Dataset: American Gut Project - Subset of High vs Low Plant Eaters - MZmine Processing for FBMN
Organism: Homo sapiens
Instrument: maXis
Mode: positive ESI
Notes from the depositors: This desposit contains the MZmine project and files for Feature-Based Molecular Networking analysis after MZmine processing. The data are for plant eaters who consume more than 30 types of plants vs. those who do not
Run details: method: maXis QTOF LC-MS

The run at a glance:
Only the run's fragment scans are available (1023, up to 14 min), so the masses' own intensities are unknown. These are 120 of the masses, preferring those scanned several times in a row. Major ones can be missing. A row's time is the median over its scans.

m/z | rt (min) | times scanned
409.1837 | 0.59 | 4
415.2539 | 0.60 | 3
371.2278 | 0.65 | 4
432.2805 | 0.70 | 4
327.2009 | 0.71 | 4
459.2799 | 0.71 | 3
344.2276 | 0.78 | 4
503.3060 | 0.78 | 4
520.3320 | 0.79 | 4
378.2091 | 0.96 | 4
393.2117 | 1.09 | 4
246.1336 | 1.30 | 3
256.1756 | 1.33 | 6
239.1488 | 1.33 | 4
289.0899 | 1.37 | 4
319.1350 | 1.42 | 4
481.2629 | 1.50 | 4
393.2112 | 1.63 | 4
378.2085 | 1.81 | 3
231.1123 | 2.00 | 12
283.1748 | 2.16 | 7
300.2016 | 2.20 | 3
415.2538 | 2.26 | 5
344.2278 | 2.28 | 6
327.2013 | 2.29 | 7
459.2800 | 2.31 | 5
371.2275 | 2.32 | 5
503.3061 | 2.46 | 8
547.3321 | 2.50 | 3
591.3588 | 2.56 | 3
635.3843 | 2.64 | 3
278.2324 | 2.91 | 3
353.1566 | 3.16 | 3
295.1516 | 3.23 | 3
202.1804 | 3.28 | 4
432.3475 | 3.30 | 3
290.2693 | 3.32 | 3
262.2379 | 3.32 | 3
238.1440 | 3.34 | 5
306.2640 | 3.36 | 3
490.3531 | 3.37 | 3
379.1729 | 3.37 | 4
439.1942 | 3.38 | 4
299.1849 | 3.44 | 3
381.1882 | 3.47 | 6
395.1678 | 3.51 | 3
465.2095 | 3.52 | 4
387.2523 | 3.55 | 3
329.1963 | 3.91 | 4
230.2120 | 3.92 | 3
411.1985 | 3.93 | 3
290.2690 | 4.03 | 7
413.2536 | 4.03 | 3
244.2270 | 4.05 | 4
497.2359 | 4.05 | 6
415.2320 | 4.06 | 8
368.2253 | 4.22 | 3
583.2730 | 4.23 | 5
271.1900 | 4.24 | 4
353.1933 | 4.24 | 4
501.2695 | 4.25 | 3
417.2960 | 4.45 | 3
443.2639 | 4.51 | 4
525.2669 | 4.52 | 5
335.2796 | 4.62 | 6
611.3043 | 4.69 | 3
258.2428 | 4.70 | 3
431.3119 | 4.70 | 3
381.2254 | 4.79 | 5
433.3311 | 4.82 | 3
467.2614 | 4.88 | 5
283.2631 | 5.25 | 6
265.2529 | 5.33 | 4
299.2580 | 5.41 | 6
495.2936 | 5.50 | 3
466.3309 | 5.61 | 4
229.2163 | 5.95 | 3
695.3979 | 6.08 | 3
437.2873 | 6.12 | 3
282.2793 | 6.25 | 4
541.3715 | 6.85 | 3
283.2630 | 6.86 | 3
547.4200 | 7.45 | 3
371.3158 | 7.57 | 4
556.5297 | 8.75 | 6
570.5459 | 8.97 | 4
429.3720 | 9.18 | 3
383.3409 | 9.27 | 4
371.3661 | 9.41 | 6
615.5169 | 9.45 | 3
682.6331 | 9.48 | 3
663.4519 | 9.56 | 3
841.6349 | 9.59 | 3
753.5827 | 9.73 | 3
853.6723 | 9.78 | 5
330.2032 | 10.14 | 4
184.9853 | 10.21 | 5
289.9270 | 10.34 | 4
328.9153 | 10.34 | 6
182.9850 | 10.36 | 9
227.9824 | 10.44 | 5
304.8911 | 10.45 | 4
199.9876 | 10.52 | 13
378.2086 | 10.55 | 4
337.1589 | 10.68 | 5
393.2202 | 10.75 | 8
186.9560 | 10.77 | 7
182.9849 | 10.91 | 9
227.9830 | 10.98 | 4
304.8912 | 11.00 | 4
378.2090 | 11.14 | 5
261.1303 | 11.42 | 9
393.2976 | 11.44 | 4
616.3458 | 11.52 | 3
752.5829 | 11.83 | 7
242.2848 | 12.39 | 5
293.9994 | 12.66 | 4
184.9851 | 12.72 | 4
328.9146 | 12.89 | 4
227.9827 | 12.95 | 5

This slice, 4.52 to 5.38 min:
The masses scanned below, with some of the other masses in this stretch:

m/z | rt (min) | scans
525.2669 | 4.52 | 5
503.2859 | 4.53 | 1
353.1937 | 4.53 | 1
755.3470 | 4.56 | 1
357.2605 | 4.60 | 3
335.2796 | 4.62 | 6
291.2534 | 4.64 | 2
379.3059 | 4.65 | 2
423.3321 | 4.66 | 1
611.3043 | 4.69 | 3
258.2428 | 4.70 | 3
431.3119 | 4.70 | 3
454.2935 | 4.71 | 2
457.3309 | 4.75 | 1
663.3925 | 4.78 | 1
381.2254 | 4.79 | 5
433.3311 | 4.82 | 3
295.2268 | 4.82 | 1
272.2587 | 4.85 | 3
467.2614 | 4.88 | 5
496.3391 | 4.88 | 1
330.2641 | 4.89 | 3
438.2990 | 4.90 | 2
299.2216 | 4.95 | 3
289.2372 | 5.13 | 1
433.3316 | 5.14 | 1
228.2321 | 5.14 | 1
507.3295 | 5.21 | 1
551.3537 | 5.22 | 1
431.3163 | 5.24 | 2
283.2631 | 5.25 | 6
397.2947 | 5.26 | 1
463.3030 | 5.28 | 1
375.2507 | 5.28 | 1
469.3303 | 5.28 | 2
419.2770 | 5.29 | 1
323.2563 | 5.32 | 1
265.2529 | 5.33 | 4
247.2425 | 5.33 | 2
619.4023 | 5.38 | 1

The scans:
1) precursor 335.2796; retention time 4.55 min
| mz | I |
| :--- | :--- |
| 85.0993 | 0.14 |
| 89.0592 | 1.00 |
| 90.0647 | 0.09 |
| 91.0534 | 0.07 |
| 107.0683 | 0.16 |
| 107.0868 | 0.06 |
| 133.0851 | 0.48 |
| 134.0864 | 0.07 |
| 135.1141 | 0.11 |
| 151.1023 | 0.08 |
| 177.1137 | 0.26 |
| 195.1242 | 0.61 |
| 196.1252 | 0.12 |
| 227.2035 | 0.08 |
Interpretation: Likely formula C18H38O5 ([M+H]+, ion C18H39O5+). This scan alone may not settle the call. Estimated probability 0.83.
Possible structures for C18H38O5 [M+H]+ (probability): 0.32 2-[2-[2-(2-decoxyethoxy)ethoxy]ethoxy]ethanol, CCCCCCCCCCOCCOCCOCCOCCO; 0.05 2-[2-[2-[2-(3-methylnonoxy)ethoxy]ethoxy]ethoxy]ethanol, CCCCCCC(C)CCOCCOCCOCCOCCO; 0.04 2-[2-[2-[2-(4-methylnonoxy)ethoxy]ethoxy]ethoxy]ethanol, CCCCCC(C)CCCOCCOCCOCCOCCO; 0.04 2-[2-[2-[2-(6-methylnonoxy)ethoxy]ethoxy]ethoxy]ethanol, CCCC(C)CCCCCOCCOCCOCCOCCO; 0.03 2-[2-[2-[2-(7-methylnonoxy)ethoxy]ethoxy]ethoxy]ethanol, CCC(C)CCCCCCOCCOCCOCCOCCO; 0.52 not listed
Fragment ions: 91.0534 C7H7+

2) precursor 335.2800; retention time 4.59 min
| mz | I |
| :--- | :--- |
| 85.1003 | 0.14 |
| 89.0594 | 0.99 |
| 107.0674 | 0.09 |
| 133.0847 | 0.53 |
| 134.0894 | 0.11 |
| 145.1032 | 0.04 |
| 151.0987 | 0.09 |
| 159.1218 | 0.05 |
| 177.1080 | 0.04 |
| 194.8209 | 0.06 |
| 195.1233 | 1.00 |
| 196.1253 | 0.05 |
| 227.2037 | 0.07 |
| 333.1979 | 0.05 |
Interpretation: Likely formula C18H38O5 ([M+H]+, ion C18H39O5+). This scan alone may not settle the call. Estimated probability 0.74.
Possible structures for C18H38O5 [M+H]+ (probability): 0.28 2-[2-[2-(2-decoxyethoxy)ethoxy]ethoxy]ethanol, CCCCCCCCCCOCCOCCOCCOCCO; 0.04 2-[2-[2-[2-(3-methylnonoxy)ethoxy]ethoxy]ethoxy]ethanol, CCCCCCC(C)CCOCCOCCOCCOCCO; 0.04 2-[2-[2-[2-(4-methylnonoxy)ethoxy]ethoxy]ethoxy]ethanol, CCCCCC(C)CCCOCCOCCOCCOCCO; 0.03 2-[2-[2-[2-(6-methylnonoxy)ethoxy]ethoxy]ethoxy]ethanol, CCCC(C)CCCCCOCCOCCOCCOCCO; 0.03 2-[2-[2-[2-(7-methylnonoxy)ethoxy]ethoxy]ethoxy]ethanol, CCC(C)CCCCCCOCCOCCOCCOCCO; 0.58 not listed
Fragment ions: 85.1003 C6H13+

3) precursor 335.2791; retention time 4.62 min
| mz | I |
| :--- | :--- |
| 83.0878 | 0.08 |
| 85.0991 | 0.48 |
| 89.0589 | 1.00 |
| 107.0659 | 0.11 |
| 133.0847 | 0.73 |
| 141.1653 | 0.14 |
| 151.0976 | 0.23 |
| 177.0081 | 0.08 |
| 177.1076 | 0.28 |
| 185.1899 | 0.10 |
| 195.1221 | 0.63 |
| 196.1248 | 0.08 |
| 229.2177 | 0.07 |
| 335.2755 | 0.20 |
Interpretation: Likely formula C18H38O5 ([M+H]+, ion C18H39O5+). This scan alone may not settle the call. Estimated probability 0.85.
Possible structures for C18H38O5 [M+H]+ (probability): 0.32 2-[2-[2-(2-decoxyethoxy)ethoxy]ethoxy]ethanol, CCCCCCCCCCOCCOCCOCCOCCO; 0.05 2-[2-[2-[2-(3-methylnonoxy)ethoxy]ethoxy]ethoxy]ethanol, CCCCCCC(C)CCOCCOCCOCCOCCO; 0.04 2-[2-[2-[2-(4-methylnonoxy)ethoxy]ethoxy]ethoxy]ethanol, CCCCCC(C)CCCOCCOCCOCCOCCO; 0.04 2-[2-[2-[2-(6-methylnonoxy)ethoxy]ethoxy]ethoxy]ethanol, CCCC(C)CCCCCOCCOCCOCCOCCO; 0.03 2-[2-[2-[2-(7-methylnonoxy)ethoxy]ethoxy]ethoxy]ethanol, CCC(C)CCCCCCOCCOCCOCCOCCO; 0.52 not listed
Fragment ions: 185.1899 C12H25O+; 195.1221 C8H19O5+; 335.2755 precursor

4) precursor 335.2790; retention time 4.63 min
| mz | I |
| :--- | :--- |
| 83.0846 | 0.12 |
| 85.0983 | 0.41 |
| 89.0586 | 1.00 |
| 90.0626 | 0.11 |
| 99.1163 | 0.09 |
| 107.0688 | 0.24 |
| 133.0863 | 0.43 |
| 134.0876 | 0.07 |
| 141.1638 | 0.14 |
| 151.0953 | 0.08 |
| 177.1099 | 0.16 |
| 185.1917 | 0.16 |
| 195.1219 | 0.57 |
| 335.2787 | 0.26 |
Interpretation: Likely formula C18H38O5 ([M+H]+, ion C18H39O5+). This scan alone may not settle the call. Estimated probability 0.85.
Possible structures for C18H38O5 [M+H]+ (probability): 0.32 2-[2-[2-(2-decoxyethoxy)ethoxy]ethoxy]ethanol, CCCCCCCCCCOCCOCCOCCOCCO; 0.05 2-[2-[2-[2-(3-methylnonoxy)ethoxy]ethoxy]ethoxy]ethanol, CCCCCCC(C)CCOCCOCCOCCOCCO; 0.04 2-[2-[2-[2-(4-methylnonoxy)ethoxy]ethoxy]ethoxy]ethanol, CCCCCC(C)CCCOCCOCCOCCOCCO; 0.04 2-[2-[2-[2-(6-methylnonoxy)ethoxy]ethoxy]ethoxy]ethanol, CCCC(C)CCCCCOCCOCCOCCOCCO; 0.03 2-[2-[2-[2-(7-methylnonoxy)ethoxy]ethoxy]ethoxy]ethanol, CCC(C)CCCCCCOCCOCCOCCOCCO; 0.52 not listed
Fragment ions: 83.0846 C6H11+; 99.1163 C7H15+; 107.0688 C4H11O3+; 141.1638 C10H21+; 151.0953 C6H15O4+; 195.1219 C8H19O5+; 335.2787 precursor

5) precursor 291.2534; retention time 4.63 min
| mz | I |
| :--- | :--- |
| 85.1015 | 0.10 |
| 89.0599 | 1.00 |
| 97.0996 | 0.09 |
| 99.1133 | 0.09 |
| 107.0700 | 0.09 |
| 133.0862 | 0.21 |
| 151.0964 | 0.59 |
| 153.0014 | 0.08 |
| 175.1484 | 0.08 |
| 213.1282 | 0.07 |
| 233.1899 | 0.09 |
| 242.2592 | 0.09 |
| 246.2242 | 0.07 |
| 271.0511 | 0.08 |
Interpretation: Likely formula C16H34O4 ([M+H]+, ion C16H35O4+). Estimated probability 0.71. Class: Organooxygen compounds.
Fragment ions: 85.1015 C6H13+; 107.0700 C4H11O3+; 151.0964 C6H15O4+

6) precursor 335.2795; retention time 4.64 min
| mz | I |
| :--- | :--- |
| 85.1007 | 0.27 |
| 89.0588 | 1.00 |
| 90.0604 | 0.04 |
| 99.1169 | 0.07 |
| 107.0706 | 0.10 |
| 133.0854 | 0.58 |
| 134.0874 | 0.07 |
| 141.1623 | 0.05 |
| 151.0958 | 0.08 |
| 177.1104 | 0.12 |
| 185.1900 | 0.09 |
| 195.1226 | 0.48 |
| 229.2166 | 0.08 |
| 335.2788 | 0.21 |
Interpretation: [M+H]+ of C18H38O5; a weak lead is 2-[2-[2-(2-decoxyethoxy)ethoxy]ethoxy]ethanol, CCCCCCCCCCOCCOCCOCCOCCO or something close to it. Estimated probability 0.55. Class: Organooxygen compounds.
Fragment ions: 85.1007 C6H13+; 99.1169 C7H15+; 107.0706 C4H11O3+; 141.1623 C10H21+; 151.0958 C6H15O4+; 185.1900 C12H25O+; 195.1226 C8H19O5+; 335.2788 precursor

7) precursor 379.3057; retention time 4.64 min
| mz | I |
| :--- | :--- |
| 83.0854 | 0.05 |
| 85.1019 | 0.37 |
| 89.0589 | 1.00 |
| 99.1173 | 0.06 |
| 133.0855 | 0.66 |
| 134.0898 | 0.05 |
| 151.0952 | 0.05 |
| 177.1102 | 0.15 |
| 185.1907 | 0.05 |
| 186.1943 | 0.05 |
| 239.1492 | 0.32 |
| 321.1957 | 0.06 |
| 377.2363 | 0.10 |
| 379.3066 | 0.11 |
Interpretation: Best ion formula, uncertain: C20H43O6+. This scan alone may not settle the call. Estimated probability 0.68.
Possible structures for C20H42O6 [M+H]+ (probability): 0.24 2-[2-[2-[2-(2-decoxyethoxy)ethoxy]ethoxy]ethoxy]ethanol, CCCCCCCCCCOCCOCCOCCOCCOCCO; 0.04 CCCCCCC(C)CCOCCOCCOCCOCCOCCO; 0.03 CC(C)CCCCCCCOCCOCCOCCOCCOCCO; 0.03 CCCC(C)CCCCCOCCOCCOCCOCCOCCO; 0.03 CCC(C)CCCCCCOCCOCCOCCOCCOCCO; 0.63 not listed
Fragment ions: 83.0854 C6H11+; 89.0589 C4H9O2+; 99.1173 C7H15+; 133.0855 C6H13O3+; 151.0952 C6H15O4+; 177.1102 C8H17O4+; 379.3066 precursor

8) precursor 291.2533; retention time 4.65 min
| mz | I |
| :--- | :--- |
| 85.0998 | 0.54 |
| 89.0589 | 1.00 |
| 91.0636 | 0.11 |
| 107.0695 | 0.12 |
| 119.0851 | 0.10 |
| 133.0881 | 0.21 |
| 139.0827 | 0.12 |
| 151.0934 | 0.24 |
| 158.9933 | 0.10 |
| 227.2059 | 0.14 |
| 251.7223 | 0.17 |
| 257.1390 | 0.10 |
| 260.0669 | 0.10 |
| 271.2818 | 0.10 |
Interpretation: Likely formula C16H34O4 ([M+H]+, ion C16H35O4+). This scan alone may not settle the call. Estimated probability 0.87.
Possible structures for C16H34O4 [M+H]+ (probability): 0.31 2-[2-(2-decoxyethoxy)ethoxy]ethanol, CCCCCCCCCCOCCOCCOCCO; 0.04 2-[2-[2-(3-methylnonoxy)ethoxy]ethoxy]ethanol, CCCCCCC(C)CCOCCOCCOCCO; 0.65 not listed
Fragment ions: 85.0998 C6H13+; 107.0695 C4H11O3+; 119.0851 C9H11+

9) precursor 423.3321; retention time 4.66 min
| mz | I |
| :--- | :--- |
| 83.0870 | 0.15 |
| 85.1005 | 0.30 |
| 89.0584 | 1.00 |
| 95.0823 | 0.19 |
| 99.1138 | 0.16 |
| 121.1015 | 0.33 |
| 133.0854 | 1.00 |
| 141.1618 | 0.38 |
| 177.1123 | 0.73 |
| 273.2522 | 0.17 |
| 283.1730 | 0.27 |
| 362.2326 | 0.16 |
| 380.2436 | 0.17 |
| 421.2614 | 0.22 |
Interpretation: Best ion formula, uncertain: C22H47O7+. This scan alone may not settle the call.

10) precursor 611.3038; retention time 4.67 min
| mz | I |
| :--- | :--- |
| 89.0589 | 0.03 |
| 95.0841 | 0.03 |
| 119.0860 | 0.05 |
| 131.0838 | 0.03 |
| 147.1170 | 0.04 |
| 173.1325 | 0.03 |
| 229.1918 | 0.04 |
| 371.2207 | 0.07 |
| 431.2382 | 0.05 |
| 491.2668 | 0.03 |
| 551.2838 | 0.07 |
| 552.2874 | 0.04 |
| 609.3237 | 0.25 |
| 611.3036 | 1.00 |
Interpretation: Neutral losses: C6H12O6 to 431.2382. Fragments with one fitting formula: 89.0589 C4H9O2+.

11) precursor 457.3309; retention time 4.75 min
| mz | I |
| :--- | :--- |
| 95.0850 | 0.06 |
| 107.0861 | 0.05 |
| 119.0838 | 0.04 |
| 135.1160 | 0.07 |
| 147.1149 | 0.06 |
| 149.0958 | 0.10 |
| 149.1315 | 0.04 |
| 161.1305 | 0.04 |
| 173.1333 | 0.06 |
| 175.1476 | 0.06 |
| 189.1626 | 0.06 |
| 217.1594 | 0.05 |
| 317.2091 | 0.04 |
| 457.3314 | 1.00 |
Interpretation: The ion is C29H45O4+.

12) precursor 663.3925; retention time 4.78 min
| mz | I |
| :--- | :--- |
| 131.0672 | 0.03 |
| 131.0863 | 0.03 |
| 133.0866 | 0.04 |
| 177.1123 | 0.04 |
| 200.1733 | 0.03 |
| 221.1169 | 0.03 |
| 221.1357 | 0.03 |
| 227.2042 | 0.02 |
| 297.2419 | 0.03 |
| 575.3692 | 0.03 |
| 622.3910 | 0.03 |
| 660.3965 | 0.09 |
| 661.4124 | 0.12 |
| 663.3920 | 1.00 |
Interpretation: Not annotated.

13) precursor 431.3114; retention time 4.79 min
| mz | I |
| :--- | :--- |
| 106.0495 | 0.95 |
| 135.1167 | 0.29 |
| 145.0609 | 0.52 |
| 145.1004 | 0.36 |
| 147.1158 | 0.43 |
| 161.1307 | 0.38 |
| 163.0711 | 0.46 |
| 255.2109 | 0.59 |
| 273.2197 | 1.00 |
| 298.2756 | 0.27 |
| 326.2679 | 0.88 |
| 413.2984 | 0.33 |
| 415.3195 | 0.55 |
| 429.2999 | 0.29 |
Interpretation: Best ion formula, uncertain: C22H43N2O6+. Estimated probability 0.53.
Fragment ions: 106.0495 C3H8NO3+; 135.1167 C10H15+; 145.0609 C5H9N2O3+; 145.1004 C11H13+; 147.1158 C11H15+; 161.1307 C12H17+; 163.0711 C5H11N2O4+; 273.2197 C19H29O+; 326.2679 C19H36NO3+; 413.2984 C22H41N2O5+

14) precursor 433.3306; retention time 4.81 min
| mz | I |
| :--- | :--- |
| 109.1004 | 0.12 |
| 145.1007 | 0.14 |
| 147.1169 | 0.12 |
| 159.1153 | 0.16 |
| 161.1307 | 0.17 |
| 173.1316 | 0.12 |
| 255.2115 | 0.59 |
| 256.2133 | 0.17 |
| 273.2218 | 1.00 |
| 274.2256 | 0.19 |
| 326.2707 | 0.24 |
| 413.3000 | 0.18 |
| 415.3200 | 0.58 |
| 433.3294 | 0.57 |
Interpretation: The ion is C27H45O4+. This scan alone may not settle the call.

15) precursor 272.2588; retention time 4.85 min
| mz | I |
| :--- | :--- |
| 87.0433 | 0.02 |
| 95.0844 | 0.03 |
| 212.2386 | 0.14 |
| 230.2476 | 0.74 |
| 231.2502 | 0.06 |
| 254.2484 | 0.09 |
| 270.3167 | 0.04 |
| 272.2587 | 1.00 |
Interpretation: Neutral losses: H2O to 254.2484, C2H2O to 230.2476.

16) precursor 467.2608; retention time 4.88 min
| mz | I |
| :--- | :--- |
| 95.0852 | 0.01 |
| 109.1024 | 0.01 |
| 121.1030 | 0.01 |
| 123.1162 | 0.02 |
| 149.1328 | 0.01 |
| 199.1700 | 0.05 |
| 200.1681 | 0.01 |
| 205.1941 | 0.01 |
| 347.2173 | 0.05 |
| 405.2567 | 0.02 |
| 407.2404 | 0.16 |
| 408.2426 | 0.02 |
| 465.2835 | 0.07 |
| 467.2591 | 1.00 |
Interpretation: Best ion formula, uncertain: C23H40NaO8+. This scan alone may not settle the call. Estimated probability 0.80.
Fragment ions: 95.0852 C7H11+; 123.1162 C9H15+; 205.1941 C15H25+; 347.2173 C19H32NaO4+; 407.2404 C23H35O6+; 467.2591 precursor

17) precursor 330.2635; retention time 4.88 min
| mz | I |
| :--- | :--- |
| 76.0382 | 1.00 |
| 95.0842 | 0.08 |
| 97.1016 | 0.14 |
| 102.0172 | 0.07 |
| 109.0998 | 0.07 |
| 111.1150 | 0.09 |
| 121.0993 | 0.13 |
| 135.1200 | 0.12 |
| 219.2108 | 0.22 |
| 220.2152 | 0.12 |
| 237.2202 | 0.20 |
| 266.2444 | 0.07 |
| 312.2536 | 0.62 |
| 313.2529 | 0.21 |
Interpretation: The ion is C18H36NO4+. This scan alone may not settle the call.

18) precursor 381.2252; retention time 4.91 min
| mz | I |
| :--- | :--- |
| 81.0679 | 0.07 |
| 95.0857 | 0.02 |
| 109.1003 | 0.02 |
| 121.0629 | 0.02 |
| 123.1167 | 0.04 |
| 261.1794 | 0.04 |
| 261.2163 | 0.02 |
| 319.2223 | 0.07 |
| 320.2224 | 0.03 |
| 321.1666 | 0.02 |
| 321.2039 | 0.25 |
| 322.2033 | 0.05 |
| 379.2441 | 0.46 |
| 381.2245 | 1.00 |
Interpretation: The ion is C19H34NaO6+. This scan alone may not settle the call.

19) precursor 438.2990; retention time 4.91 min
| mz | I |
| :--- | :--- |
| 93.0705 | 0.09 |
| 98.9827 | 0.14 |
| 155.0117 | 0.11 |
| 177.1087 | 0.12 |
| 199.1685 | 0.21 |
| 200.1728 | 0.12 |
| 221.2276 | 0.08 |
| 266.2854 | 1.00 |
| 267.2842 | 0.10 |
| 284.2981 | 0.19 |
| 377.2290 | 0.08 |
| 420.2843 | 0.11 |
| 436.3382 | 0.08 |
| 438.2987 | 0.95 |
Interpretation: Not annotated.

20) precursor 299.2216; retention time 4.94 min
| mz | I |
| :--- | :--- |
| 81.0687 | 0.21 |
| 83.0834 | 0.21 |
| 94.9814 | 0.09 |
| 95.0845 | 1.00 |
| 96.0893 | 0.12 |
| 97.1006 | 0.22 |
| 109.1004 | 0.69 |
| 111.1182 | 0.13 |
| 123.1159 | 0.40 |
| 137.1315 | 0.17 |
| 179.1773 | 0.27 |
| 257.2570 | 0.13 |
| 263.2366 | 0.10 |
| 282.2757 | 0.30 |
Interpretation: Likely formula C17H30O4 ([M+H]+, ion C17H31O4+). This scan alone may not settle the call. Estimated probability 0.73.
Fragment ions: 81.0687 C6H9+; 95.0845 C7H11+; 97.1006 C7H13+; 109.1004 C8H13+; 123.1159 C9H15+; 137.1315 C10H17+

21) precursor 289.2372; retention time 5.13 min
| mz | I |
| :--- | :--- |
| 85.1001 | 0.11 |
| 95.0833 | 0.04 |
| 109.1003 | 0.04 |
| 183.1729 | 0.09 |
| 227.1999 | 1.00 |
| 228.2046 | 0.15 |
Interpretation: Likely Diethylene glycol monolaurate, CCCCCCCCCCCC(=O)OCCOCCO or a close isomer (C16H32O4, [M+H]+). Estimated probability 0.74. Class: Fatty Acyls.
Fragment ions: 85.1001 C6H13+; 183.1729 C12H23O+; 227.1999 C14H27O2+

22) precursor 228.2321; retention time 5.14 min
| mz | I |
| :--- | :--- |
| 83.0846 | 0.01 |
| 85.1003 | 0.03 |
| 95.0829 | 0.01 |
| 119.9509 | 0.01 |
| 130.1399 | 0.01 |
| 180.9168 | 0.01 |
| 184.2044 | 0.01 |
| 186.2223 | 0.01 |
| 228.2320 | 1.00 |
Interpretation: Best ion formula, uncertain: C14H30NO+. Estimated probability 0.82.
Possible structures for C14H29NO [M+H]+ (probability): 0.09 N-dodecylacetamide, CCCCCCCCCCCCNC(C)=O; 0.03 7-methyl-7-nitrosotridecane, CCCCCCC(C)(CCCCCC)N=O; 0.88 not listed
Fragment ions: 83.0846 C6H11+; 85.1003 C6H13+; 184.2044 C12H26N+; 228.2320 precursor

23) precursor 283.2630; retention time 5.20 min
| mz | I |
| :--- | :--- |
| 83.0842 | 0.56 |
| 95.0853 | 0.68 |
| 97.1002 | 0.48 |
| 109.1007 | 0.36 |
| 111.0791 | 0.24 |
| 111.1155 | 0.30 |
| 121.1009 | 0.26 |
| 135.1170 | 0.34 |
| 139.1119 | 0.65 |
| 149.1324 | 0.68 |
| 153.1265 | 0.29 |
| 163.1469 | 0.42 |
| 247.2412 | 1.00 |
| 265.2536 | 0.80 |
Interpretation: The ion is C18H35O2+. Estimated probability 1.00.
Fragment ions: 83.0842 C6H11+; 95.0853 C7H11+; 97.1002 C7H13+; 109.1007 C8H13+; 111.0791 C7H11O+; 111.1155 C8H15+; 121.1009 C9H13+; 135.1170 C10H15+; 139.1119 C9H15O+; 149.1324 C11H17+; 153.1265 C10H17O+; 247.2412 C18H31+

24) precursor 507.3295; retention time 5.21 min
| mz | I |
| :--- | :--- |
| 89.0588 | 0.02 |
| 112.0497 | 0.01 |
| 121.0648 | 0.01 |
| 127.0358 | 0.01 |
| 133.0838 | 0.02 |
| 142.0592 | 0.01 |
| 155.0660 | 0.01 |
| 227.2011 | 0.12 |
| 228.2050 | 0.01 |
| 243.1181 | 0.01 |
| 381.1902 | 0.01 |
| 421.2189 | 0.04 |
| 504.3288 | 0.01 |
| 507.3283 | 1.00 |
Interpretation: Fragments with one fitting formula: 112.0497 C4H6N3O+, 89.0588 C4H9O2+.

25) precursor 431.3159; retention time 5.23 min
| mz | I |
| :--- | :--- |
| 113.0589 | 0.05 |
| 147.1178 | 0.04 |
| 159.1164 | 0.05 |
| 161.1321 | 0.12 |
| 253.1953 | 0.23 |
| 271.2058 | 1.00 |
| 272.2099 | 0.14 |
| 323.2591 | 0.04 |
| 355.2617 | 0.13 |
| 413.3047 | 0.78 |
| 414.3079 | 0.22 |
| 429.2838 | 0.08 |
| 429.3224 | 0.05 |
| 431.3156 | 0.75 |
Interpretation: Neutral losses: H2O to 413.3047. Fragments with one fitting formula: 161.1321 C12H17+, 159.1164 C12H15+, 113.0589 C6H9O2+.

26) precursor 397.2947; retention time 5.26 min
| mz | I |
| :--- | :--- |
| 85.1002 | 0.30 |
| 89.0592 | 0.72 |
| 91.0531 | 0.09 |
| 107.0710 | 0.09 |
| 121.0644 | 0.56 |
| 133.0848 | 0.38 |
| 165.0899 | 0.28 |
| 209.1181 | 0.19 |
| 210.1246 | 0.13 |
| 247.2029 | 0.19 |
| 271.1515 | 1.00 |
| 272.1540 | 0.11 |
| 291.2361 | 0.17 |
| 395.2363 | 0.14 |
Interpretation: The ion is C23H41O5+. Estimated probability 1.00.
Fragment ions: 85.1002 C6H13+; 91.0531 C7H7+; 121.0644 C8H9O+; 165.0899 C10H13O2+; 210.1246 C12H18O3+•

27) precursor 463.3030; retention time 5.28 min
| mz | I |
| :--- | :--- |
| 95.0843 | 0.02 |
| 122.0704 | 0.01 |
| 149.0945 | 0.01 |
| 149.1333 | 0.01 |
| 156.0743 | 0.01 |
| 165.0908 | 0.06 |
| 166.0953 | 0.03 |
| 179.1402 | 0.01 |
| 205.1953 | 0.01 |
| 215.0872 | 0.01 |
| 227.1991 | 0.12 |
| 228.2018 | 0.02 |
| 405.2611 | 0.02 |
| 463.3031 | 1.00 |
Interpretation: Best ion formula, uncertain: C25H44NaO6+. This ion alone may not settle the call. Estimated probability 0.59.
Fragment ions: 95.0843 C7H11+; 149.0945 C10H13O+; 165.0908 C10H13O2+; 179.1402 C10H20NaO+; 215.0872 C8H16NaO5+; 227.1991 C14H27O2+

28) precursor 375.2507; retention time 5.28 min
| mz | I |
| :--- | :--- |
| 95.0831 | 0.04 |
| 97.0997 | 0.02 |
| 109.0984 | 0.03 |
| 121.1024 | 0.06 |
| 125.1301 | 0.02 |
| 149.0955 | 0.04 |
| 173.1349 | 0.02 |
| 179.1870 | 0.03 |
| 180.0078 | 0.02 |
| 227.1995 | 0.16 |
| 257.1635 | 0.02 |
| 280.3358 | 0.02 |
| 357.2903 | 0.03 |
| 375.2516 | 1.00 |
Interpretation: Fragments with one fitting formula: 149.0955 C10H13O+.

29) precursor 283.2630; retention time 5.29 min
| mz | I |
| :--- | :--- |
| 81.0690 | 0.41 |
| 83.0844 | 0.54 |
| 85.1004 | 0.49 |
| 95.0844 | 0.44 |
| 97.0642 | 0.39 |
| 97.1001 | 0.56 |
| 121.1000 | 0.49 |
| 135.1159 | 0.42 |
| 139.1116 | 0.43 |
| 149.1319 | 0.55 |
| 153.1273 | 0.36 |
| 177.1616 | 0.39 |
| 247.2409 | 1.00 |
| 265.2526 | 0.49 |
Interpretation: The ion is C18H35O2+. Estimated probability 1.00.
Fragment ions: 81.0690 C6H9+; 83.0844 C6H11+; 85.1004 C6H13+; 95.0844 C7H11+; 97.0642 C6H9O+; 97.1001 C7H13+; 121.1000 C9H13+; 135.1159 C10H15+; 139.1116 C9H15O+; 149.1319 C11H17+; 153.1273 C10H17O+; 247.2409 C18H31+

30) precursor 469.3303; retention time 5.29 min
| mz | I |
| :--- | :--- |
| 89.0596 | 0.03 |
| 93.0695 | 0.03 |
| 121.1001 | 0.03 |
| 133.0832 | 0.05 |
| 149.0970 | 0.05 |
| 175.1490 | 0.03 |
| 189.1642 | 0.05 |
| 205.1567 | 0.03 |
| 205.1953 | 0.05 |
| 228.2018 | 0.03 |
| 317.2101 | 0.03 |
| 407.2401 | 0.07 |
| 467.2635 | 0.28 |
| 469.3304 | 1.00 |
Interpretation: Fragments with one fitting formula: 121.1001 C9H13+, 93.0695 C7H9+, 89.0596 C4H9O2+.

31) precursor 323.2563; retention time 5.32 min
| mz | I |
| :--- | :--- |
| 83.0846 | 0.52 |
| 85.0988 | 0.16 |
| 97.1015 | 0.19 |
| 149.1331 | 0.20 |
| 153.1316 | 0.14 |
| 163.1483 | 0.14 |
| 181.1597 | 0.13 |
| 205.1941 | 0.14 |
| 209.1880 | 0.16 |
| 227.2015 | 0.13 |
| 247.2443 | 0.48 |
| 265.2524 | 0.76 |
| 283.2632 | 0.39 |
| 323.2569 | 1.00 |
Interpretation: Best ion formula, uncertain: C20H35O3+. This scan alone may not settle the call.

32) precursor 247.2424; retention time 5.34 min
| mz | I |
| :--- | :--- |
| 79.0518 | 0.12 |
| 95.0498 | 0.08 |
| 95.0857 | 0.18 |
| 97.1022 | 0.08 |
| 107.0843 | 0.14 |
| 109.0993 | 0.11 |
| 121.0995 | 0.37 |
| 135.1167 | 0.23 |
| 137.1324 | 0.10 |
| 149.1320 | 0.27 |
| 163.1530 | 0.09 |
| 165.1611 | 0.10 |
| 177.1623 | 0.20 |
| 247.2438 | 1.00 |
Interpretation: Fragments with one fitting formula: 149.1320 C11H17+.

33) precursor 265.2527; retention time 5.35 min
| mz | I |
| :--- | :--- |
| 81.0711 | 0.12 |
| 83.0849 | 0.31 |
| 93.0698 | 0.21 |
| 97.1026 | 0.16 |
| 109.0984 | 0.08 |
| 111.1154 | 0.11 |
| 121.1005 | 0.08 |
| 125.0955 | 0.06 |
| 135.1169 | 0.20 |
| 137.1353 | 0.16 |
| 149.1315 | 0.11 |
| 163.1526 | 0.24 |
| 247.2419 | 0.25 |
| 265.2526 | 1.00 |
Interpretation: The ion is C18H33O+. Estimated probability 0.99.
Fragment ions: 83.0849 C6H11+; 93.0698 C7H9+; 111.1154 C8H15+; 121.1005 C9H13+; 125.0955 C8H13O+; 135.1169 C10H15+; 149.1315 C11H17+; 265.2526 precursor

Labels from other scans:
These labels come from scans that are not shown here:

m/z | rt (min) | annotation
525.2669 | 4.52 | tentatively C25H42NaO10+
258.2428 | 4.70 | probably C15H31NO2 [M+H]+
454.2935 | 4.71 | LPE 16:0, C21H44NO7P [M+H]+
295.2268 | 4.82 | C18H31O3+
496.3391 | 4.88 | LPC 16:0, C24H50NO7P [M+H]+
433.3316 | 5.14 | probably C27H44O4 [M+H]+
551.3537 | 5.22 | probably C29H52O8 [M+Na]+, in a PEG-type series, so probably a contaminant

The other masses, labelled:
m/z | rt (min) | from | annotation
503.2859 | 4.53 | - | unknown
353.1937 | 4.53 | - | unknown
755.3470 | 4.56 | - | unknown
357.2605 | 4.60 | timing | probably [M+Na]+ of the molecule that gives 335.2796 (C18H38O5), usually a lab contaminant
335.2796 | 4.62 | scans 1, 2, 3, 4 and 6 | tentatively 2-[2-[2-(2-decoxyethoxy)ethoxy]ethoxy]ethanol or an isomer, C18H38O5 [M+H]+, usually a lab contaminant
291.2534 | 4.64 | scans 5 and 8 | probably C16H34O4 [M+H]+
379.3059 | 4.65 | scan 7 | tentatively C20H43O6+
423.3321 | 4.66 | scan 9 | tentatively C22H47O7+
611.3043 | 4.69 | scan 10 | unknown
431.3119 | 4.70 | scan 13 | tentatively C22H43N2O6+
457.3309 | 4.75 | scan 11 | probably C29H45O4+
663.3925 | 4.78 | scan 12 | unknown
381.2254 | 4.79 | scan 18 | probably C19H34NaO6+
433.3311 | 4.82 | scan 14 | probably C27H45O4+
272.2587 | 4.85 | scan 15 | unknown
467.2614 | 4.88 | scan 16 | tentatively C23H40NaO8+
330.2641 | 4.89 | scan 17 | probably C18H36NO4+
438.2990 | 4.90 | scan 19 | unknown
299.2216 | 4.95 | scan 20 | probably C17H30O4 [M+H]+
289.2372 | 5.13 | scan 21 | likely Diethylene glycol monolaurate or an isomer, C16H32O4 [M+H]+, usually a lab contaminant
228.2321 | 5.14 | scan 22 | tentatively C14H30NO+
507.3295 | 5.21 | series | probably a PEG-type polymer or detergent, one of a series with steps of C2H4O
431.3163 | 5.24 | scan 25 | unknown
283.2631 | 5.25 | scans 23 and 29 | C18H35O2+
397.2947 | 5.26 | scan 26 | C23H41O5+
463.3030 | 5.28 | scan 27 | tentatively C25H44NaO6+, in a PEG-type series, so probably a contaminant
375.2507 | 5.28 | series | probably a PEG-type polymer or detergent, one of a series with steps of C2H4O
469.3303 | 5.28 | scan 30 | unknown
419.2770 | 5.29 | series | probably a PEG-type polymer or detergent, one of a series with steps of C2H4O
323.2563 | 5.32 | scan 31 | tentatively C20H35O3+
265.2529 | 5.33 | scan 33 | C18H33O+
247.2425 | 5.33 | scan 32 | unknown
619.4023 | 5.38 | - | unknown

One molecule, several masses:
- At 4.62 min, 2 masses probably come from one molecule, tentatively 2-[2-[2-(2-decoxyethoxy)ethoxy]ethoxy]ethanol or an isomer (C18H38O5), usually a lab contaminant: 335.2796 [M+H]+ and 357.2605 [M+Na]+.